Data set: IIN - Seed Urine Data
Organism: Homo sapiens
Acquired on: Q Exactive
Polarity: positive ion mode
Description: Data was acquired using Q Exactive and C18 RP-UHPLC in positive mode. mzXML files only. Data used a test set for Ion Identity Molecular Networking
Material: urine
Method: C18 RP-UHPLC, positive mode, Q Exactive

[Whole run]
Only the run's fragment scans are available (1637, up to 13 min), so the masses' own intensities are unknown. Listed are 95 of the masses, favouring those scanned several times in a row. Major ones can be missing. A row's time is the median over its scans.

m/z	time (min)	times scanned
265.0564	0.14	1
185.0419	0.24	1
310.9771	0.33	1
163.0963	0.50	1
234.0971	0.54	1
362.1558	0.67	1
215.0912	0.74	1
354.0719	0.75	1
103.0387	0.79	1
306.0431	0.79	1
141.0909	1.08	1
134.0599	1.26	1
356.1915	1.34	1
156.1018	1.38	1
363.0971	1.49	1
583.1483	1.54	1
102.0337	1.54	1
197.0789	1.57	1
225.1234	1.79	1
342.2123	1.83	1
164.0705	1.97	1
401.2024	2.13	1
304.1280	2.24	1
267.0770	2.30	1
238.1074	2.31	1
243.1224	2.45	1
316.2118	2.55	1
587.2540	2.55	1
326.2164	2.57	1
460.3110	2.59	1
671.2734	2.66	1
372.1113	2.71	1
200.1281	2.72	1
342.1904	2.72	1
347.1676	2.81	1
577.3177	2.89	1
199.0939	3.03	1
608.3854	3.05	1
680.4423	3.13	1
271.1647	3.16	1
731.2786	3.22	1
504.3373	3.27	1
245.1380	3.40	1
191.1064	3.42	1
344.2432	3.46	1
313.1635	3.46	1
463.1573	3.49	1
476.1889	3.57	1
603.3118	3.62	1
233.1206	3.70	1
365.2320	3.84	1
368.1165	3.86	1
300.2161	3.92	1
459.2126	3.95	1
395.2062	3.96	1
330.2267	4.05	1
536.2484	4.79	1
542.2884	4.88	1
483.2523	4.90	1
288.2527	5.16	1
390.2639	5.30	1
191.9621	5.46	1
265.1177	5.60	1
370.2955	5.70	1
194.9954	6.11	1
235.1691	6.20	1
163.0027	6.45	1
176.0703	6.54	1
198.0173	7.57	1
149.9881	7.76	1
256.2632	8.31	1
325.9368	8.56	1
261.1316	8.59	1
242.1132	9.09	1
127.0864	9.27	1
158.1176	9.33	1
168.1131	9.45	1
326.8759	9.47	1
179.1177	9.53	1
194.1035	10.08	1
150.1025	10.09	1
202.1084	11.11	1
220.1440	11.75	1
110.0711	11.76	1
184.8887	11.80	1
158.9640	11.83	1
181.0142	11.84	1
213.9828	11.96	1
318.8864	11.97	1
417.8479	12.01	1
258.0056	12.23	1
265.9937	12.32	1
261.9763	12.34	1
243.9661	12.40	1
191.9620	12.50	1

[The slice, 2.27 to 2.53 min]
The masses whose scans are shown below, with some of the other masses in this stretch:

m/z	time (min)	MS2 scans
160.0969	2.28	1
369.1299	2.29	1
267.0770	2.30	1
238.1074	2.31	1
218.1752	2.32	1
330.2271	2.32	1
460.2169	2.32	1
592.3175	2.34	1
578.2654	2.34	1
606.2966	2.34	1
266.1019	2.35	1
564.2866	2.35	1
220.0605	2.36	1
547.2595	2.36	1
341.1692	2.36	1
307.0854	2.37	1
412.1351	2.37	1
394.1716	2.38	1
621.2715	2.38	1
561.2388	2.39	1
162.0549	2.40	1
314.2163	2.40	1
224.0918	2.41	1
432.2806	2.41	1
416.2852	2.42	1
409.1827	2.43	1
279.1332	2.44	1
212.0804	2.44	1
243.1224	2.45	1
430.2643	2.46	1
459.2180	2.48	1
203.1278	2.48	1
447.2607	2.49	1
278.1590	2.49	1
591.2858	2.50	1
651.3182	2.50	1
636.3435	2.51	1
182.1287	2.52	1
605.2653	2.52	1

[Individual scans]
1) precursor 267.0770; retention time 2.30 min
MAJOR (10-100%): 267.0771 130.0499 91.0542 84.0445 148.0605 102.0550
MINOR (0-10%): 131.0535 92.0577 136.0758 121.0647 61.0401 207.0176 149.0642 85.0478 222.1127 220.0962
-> Fragments with one fitting formula: 130.0499 C5H8NO3+, 102.0550 C4H8NO2+, 91.0542 C7H7+, 84.0445 C4H6NO+. Commonly read as 91.0542 (benzyl or tropylium), 84.0445 (glutamate or glutamine fragment), though other structures fit. Candidate ion formulas, none certain: C15H11N2O3+ 0.22.

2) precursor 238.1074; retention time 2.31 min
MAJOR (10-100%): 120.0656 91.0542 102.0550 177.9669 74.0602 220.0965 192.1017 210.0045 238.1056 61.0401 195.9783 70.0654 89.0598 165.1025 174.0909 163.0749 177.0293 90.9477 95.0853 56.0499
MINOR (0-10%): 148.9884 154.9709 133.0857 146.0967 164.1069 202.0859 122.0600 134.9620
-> Ion C12H16NO4+, likely [M+H]+ of C12H15NO4; structure open. Likely class: Carboxylic acids and derivatives.
Peak formulas, by exact mass: 238.1056 = precursor; 220.0965 = C12H14NO3+ loss of H2O; 202.0859 = C12H12NO2+ loss of 2 H2O; 192.1017 = C11H14NO2+ loss of CH2O2; 174.0909 = C11H12NO+ loss of CH2O2 + H2O; 164.1069 = C10H14NO+ loss of C2H2O3; 163.0749 = C10H11O2+ loss of C2H5NO2; 146.0967 = C10H12N+ loss of C2H4O4; 133.0857 = C6H13O3+ loss of C6H3NO; 122.0600 = C7H8NO+ loss of C5H8O3; 120.0656 = C4H10NO3+ loss of C8H6O; 102.0550 = C4H8NO2+ loss of C8H8O2; 95.0853 = C7H11+ loss of C5H5NO4; 91.0542 = C7H7+ loss of C5H9NO4; 89.0598 = C4H9O2+ loss of C8H7NO2; 74.0602 = C3H8NO+ loss of C9H8O3; 70.0654 = C4H8N+ loss of C8H8O4; 56.0499 = C3H6N+ loss of C9H10O4
Ranked candidates for C12H15NO4 [M+H]+: phenylacetylthreonine, CC(O)C(NC(=O)Cc1ccccc1)C(=O)O, p=0.19; none of these, p=0.81

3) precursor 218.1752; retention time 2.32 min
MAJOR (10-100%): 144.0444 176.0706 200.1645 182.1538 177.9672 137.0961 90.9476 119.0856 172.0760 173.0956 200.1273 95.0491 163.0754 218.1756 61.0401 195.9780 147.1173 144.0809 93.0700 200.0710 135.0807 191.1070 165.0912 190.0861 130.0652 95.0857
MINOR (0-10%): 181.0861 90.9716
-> Ion formula probably C11H24NO3+. Much of the strong signal is not assigned to this ion.

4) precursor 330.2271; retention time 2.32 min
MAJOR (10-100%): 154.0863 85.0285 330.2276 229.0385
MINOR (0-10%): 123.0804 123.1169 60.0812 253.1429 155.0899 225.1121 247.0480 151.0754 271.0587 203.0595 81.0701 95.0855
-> Ion formula C17H32NO5+; adduct and structure open.
Peak formulas, by exact mass: 330.2276 = precursor; 253.1429 = C14H21O4+; 154.0863 = C8H12NO2+ loss of C9H20O3; 123.1169 = C9H15+; 123.0804 = C8H11O+; 85.0285 = C4H5O2+; 60.0812 = C3H10N+

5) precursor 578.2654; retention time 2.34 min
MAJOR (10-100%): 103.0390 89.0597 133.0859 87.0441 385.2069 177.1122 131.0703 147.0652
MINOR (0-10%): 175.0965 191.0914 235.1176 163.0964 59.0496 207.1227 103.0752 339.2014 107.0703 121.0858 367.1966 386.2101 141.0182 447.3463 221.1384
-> Ion C22H44NO16+, likely [M+NH4]+ of C22H40O16; structure open. Likely class: Organooxygen compounds.
Peak formulas, by exact mass: 385.2069 = C16H33O10+ loss of C6H11NO6; 235.1176 = C10H19O6+; 191.0914 = C8H15O5+; 177.1122 = C8H17O4+; 175.0965 = C8H15O4+; 163.0964 = C7H15O4+; 147.0652 = C6H11O4+; 133.0859 = C6H13O3+; 131.0703 = C6H11O3+; 103.0390 = C4H7O3+; 89.0597 = C4H9O2+; 87.0441 = C4H7O2+; 59.0496 = C3H7O+
Ranked candidates for C22H40O16 [M+NH4]+: O=C(COCCOCCOCCOCCOCCOCCOCCO)OC1OC(C(=O)O)C(O)C(O)C1O (in silico), p=0.14; none of these, p=0.86

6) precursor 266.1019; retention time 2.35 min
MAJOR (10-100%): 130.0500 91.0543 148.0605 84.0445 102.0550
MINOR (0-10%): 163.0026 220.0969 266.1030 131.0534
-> N-Phenylacetylglutamic acid, C13H15NO5, [M+H]+, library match (level 2). SMILES OC(=O)C(CCC(=O)O)NC(=O)Cc1ccccc1 Regioisomers cannot be ruled out by MS2. Belongs to Organic acids and derivatives > Carboxylic acids and derivatives.
Peak formulas, by exact mass: 266.1030 = precursor; 220.0969 = C12H14NO3+ loss of CH2O2; 148.0605 = C5H10NO4+ loss of C8H6O; 130.0500 = C5H8NO3+ loss of C8H8O2; 102.0550 = C4H8NO2+ loss of C9H8O3; 91.0543 = C7H7+ benzyl/tropylium; 84.0445 = C4H6NO+ loss of C9H10O4

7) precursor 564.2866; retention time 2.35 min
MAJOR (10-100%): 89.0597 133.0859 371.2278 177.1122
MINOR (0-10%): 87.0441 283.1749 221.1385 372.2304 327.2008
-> Ion C22H46NO15+, likely [M+NH4]+ of C22H42O15; structure open. Likely class: Organooxygen compounds.
Peak formulas, by exact mass: 371.2278 = C16H35O9+ loss of C6H11NO6; 177.1122 = C8H17O4+; 133.0859 = C6H13O3+; 89.0597 = C4H9O2+; 87.0441 = C4H7O2+
Ranked candidates for C22H42O15 [M+NH4]+: O=C(O)C1OC(OCCOCCOCCOCCOCCOCCOCCOCCO)C(O)C(O)C1O (in silico), p=0.16; none of these, p=0.84

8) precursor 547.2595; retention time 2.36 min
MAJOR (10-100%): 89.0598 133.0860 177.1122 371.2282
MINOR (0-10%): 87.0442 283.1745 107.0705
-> Appears at about the same time as scan 7, and together they fit one molecule, C22H42O15, as [M+NH4]+ there and [M+H]+ here. The ion is then C22H43O15+.
Peak formulas, by exact mass: 371.2282 = C16H35O9+ loss of C6H8O6; 177.1122 = C8H17O4+; 133.0860 = C6H13O3+; 89.0598 = C4H9O2+

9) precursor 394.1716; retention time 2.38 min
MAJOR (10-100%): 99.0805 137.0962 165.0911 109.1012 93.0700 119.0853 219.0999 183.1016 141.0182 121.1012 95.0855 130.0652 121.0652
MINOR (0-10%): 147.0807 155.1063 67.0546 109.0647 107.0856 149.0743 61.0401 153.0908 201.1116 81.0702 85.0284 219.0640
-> Ion C16H28NO10+, likely [M+NH4]+ of C16H24O10; structure open.
Peak formulas, by exact mass: 201.1116 = C10H17O4+ loss of C6H11NO6; 183.1016 = C10H15O3+; 165.0911 = C10H13O2+; 155.1063 = C9H15O2+; 153.0908 = C9H13O2+; 147.0807 = C10H11O+; 141.0182 = C6H5O4+; 137.0962 = C9H13O+; 121.1012 = C9H13+; 121.0652 = C8H9O+; 119.0853 = C9H11+; 109.1012 = C8H13+; 109.0647 = C7H9O+; 107.0856 = C8H11+; 99.0805 = C6H11O+; 95.0855 = C7H11+; 93.0700 = C7H9+; 85.0284 = C4H5O2+; 81.0702 = C6H9+; 67.0546 = C5H7+

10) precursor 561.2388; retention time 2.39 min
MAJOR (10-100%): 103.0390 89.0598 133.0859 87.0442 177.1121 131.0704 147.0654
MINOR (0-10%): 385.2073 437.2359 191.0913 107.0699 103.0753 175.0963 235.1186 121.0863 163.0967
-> Appears at about the same time as scan 5, and the two masses fit one molecule, C22H40O16, as [M+NH4]+ there and [M+H]+ here. The ion is then C22H41O16+.
Peak formulas, by exact mass: 385.2073 = C16H33O10+ loss of C6H8O6; 177.1121 = C8H17O4+; 147.0654 = C6H11O4+; 133.0859 = C6H13O3+; 131.0704 = C6H11O3+; 103.0390 = C4H7O3+; 89.0598 = C4H9O2+; 87.0442 = C4H7O2+

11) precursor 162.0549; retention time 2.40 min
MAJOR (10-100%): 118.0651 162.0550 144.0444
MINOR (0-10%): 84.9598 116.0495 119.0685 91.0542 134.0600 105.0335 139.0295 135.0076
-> Ion formula C9H8NO2+; adduct and structure open. Likely class: Indoles and derivatives.
Peak formulas, by exact mass: 162.0550 = precursor; 144.0444 = C9H6NO+ loss of H2O; 134.0600 = C8H8NO+ loss of CO; 118.0651 = C8H8N+ loss of CO2; 116.0495 = C8H6N+ loss of CH2O2; 105.0335 = C7H5O+ loss of C2H3NO; 91.0542 = C7H7+ loss of C2HNO2

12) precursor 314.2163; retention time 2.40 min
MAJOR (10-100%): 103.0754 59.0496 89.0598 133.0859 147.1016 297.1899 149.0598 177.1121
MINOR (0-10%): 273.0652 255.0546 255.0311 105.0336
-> [M+NH4]+ of C13H28O7, probably hexaethylene glycol monomethyl ether, COCCOCCOCCOCCOCCOCCO. Likely class: Organooxygen compounds.
Peak formulas, by exact mass: 297.1899 = C13H29O7+ loss of NH3; 149.0598 = C9H9O2+; 147.1016 = C7H15O3+; 133.0859 = C6H13O3+; 103.0754 = C5H11O2+; 89.0598 = C4H9O2+; 59.0496 = C3H7O+
Ranked candidates for C13H28O7 [M+NH4]+: hexaethylene glycol monomethyl ether, COCCOCCOCCOCCOCCOCCO, p=0.78; none of these, p=0.22

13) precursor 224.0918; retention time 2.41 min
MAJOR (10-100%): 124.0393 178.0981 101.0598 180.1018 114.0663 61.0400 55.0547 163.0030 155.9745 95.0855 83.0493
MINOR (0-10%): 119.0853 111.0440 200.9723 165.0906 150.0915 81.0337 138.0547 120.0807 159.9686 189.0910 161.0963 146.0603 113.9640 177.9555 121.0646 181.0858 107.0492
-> Ion formula probably C11H14NO4+.
Peak formulas, by exact mass: 181.0858 = C10H13O3+ loss of HNCO; 180.1018 = C10H14NO2+ loss of CO2; 165.0906 = C10H13O2+ loss of CHNO2; 150.0915 = C9H12NO+ loss of C2H2O3; 146.0603 = C9H8NO+ loss of C2H6O3; 138.0547 = C7H8NO2+ loss of C4H6O2; 124.0393 = C6H6NO2+ loss of C5H8O2; 121.0646 = C8H9O+ loss of C3H5NO3; 120.0807 = C8H10N+ loss of C3H4O4; 119.0853 = C9H11+ loss of C2H3NO4; 111.0440 = C6H7O2+ loss of C5H7NO2; 107.0492 = C7H7O+ loss of C4H7NO3; 101.0598 = C5H9O2+ loss of C6H5NO2; 95.0855 = C7H11+ loss of C4H3NO4; 83.0493 = C5H7O+ loss of C6H7NO3; 81.0337 = C5H5O+ loss of C6H9NO3; 55.0547 = C4H7+ loss of C7H7NO4

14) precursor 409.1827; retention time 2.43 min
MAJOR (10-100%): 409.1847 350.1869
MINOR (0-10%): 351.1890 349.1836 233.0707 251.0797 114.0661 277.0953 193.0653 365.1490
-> Ion formula probably C16H34KO9+. This ion alone may not settle the call.

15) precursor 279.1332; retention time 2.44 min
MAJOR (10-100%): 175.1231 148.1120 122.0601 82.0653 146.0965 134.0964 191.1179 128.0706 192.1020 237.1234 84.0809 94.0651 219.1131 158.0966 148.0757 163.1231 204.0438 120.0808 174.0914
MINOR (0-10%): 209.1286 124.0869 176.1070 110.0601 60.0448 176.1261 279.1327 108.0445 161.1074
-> Ion formula probably C14H19N2O4+.
Peak formulas, by exact mass: 279.1327 = precursor; 237.1234 = C12H17N2O3+ loss of C2H2O; 219.1131 = C12H15N2O2+ loss of C2H4O2; 209.1286 = C11H17N2O2+ loss of C3H2O2; 192.1020 = C11H14NO2+ loss of C3H5NO2; 191.1179 = C11H15N2O+ loss of C3H4O3; 176.1070 = C11H14NO+ loss of C3H5NO3; 175.1231 = C11H15N2+ loss of C3H4O4; 174.0914 = C11H12NO+ loss of C3H7NO3; 163.1231 = C10H15N2+ loss of C4H4O4; 161.1074 = C10H13N2+ loss of C4H6O4; 158.0966 = C11H12N+ loss of C3H7NO4; 148.1120 = C10H14N+ loss of C4H5NO4; 148.0757 = C9H10NO+ loss of C5H9NO3; 146.0965 = C10H12N+ loss of C4H7NO4; 134.0964 = C9H12N+ loss of C5H7NO4; 128.0706 = C6H10NO2+ loss of C8H9NO2; 122.0601 = C7H8NO+ loss of C7H11NO3; 120.0808 = C8H10N+ loss of C6H9NO4; 110.0601 = C6H8NO+ loss of C8H11NO3; 108.0445 = C6H6NO+ loss of C8H13NO3; 94.0651 = C6H8N+ loss of C8H11NO4; 84.0809 = C5H10N+ loss of C9H9NO4; 82.0653 = C5H8N+ loss of C9H11NO4; 60.0448 = C2H6NO+

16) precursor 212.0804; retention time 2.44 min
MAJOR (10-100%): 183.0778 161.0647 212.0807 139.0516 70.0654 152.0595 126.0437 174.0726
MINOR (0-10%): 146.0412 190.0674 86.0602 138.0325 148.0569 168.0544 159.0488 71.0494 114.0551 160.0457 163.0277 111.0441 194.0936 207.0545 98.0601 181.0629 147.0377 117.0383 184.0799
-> Mass differences fit C2H4O2 to 152.0595. Fragments with one fitting formula: 86.0602 C4H8NO+, 70.0654 C4H8N+.

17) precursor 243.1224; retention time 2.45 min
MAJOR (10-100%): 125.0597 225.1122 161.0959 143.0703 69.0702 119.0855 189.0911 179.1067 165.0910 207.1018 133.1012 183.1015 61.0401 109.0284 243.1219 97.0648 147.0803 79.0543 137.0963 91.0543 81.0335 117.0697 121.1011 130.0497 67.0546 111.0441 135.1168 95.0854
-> Ion formula C12H19O5+; adduct and structure open.
Peak formulas, by exact mass: 243.1219 = precursor; 225.1122 = C12H17O4+ loss of H2O; 207.1018 = C12H15O3+ loss of 2 H2O; 189.0911 = C12H13O2+ loss of 3 H2O; 183.1015 = C10H15O3+ loss of C2H4O2; 179.1067 = C11H15O2+ loss of CH2O2 + H2O; 165.0910 = C10H13O2+ loss of C2H6O3; 161.0959 = C11H13O+; 147.0803 = C10H11O+; 143.0703 = C7H11O3+ loss of C5H8O2; 137.0963 = C9H13O+ loss of C3H6O4; 135.1168 = C10H15+ loss of C2H4O5; 133.1012 = C10H13+ loss of C2H6O5; 125.0597 = C7H9O2+ loss of C5H10O3; 121.1011 = C9H13+ loss of C3H6O5; 119.0855 = C9H11+ loss of C3H8O5; 117.0697 = C9H9+; 111.0441 = C6H7O2+ loss of C6H12O3; 109.0284 = C6H5O2+ loss of C6H14O3; 97.0648 = C6H9O+ loss of C6H10O4; 95.0854 = C7H11+ loss of C5H8O5; 91.0543 = C7H7+ loss of C5H12O5; 81.0335 = C5H5O+ loss of C7H14O4; 79.0543 = C6H7+ loss of C6H12O5; 69.0702 = C5H9+ loss of C7H10O5; 67.0546 = C5H7+ loss of C7H12O5

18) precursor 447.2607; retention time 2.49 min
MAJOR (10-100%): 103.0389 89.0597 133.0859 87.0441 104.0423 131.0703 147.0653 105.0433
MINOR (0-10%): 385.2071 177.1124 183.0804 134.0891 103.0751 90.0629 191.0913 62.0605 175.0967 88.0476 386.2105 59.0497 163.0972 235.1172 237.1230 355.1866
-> Fragments with one fitting formula: 133.0859 C6H13O3+, 131.0703 C6H11O3+, 103.0389 C4H7O3+, 89.0597 C4H9O2+, 87.0441 C4H7O2+, 62.0605 C2H8NO+. Commonly read as 133.0859 (polyethylene glycol unit), 89.0597 (polyethylene glycol unit), though other structures fit.

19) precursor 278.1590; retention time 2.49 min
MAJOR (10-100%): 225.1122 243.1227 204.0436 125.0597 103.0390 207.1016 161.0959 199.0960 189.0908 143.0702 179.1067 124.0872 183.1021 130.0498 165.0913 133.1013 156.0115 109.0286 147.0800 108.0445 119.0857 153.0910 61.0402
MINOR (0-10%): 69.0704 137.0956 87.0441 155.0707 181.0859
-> Ion C12H24NO6+, likely [M+NH4]+ of C12H20O6; structure open.
Peak formulas, by exact mass: 243.1227 = C12H19O5+ loss of H2O + NH3; 225.1122 = C12H17O4+ loss of 2 H2O + NH3; 207.1016 = C12H15O3+; 199.0960 = C10H15O4+; 189.0908 = C12H13O2+; 183.1021 = C10H15O3+; 181.0859 = C10H13O3+; 179.1067 = C11H15O2+; 165.0913 = C10H13O2+; 161.0959 = C11H13O+; 153.0910 = C9H13O2+; 147.0800 = C10H11O+; 143.0702 = C7H11O3+ loss of C5H13NO3; 137.0956 = C9H13O+; 133.1013 = C10H13+; 125.0597 = C7H9O2+; 119.0857 = C9H11+; 109.0286 = C6H5O2+; 103.0390 = C4H7O3+ loss of C8H17NO3; 87.0441 = C4H7O2+ loss of C8H17NO4; 69.0704 = C5H9+

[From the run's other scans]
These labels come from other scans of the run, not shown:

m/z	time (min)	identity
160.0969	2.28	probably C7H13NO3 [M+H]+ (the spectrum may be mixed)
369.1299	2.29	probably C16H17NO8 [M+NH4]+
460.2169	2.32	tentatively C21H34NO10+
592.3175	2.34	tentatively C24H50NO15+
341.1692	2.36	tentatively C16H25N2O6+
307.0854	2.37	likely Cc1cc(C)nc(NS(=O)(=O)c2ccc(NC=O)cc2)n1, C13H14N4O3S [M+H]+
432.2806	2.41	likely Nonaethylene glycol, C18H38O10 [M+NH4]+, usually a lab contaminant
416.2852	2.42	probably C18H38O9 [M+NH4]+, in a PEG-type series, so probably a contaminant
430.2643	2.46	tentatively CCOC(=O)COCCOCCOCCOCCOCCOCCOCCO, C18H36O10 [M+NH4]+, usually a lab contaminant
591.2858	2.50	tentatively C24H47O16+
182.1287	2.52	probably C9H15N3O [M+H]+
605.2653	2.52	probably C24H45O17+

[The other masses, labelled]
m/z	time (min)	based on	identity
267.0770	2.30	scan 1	no label
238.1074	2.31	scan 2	probably C12H15NO4 [M+H]+
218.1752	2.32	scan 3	tentatively C11H24NO3+ (the spectrum may be mixed)
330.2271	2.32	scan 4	C17H32NO5+
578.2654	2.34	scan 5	probably C22H40O16 [M+NH4]+, in a PEG-type series, so probably a contaminant
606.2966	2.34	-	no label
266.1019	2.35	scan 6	putatively N-Phenylacetylglutamic acid, C13H15NO5 [M+H]+
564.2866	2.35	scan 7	probably C22H42O15 [M+NH4]+
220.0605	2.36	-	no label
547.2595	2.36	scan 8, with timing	probably [M+H]+ of the molecule that gives 564.2866 (C22H42O15)
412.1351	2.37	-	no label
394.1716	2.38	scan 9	probably C16H24O10 [M+NH4]+
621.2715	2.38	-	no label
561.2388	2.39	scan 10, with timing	probably [M+H]+ of the molecule that gives 578.2654 (C22H40O16), in a PEG-type series, so probably a contaminant
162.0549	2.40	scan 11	C9H8NO2+
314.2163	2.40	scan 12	likely hexaethylene glycol monomethyl ether, C13H28O7 [M+NH4]+, usually a lab contaminant
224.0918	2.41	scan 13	tentatively C11H14NO4+
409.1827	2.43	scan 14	tentatively C16H34KO9+
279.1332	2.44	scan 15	tentatively C14H19N2O4+
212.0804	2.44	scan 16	no label
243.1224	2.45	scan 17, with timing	probably [M+H-H2O]+ of the molecule that gives 278.1590 (C12H20O6)
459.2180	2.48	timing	probably [M+2Na-H]+ of the molecule that gives 432.2806 (likely Nonaethylene glycol), usually a lab contaminant
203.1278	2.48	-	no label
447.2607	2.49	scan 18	no label
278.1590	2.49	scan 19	probably C12H20O6 [M+NH4]+
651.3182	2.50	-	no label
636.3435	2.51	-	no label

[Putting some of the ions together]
- At 2.34 min, 2 masses probably come from one molecule, C22H40O16, in a PEG-type series, so probably a contaminant: 578.2654 [M+NH4]+ and 561.2388 [M+H]+.
- At 2.35 min, 2 masses probably come from one molecule, C22H42O15: 564.2866 [M+NH4]+ and 547.2595 [M+H]+.
- At 2.41 min, 2 masses probably come from one molecule, likely Nonaethylene glycol (C18H38O10), usually a lab contaminant: 432.2806 [M+NH4]+ and 459.2180 [M+2Na-H]+.
- At 2.49 min, 2 masses probably come from one molecule, C12H20O6: 278.1590 [M+NH4]+ and 243.1224 [M+H-H2O]+.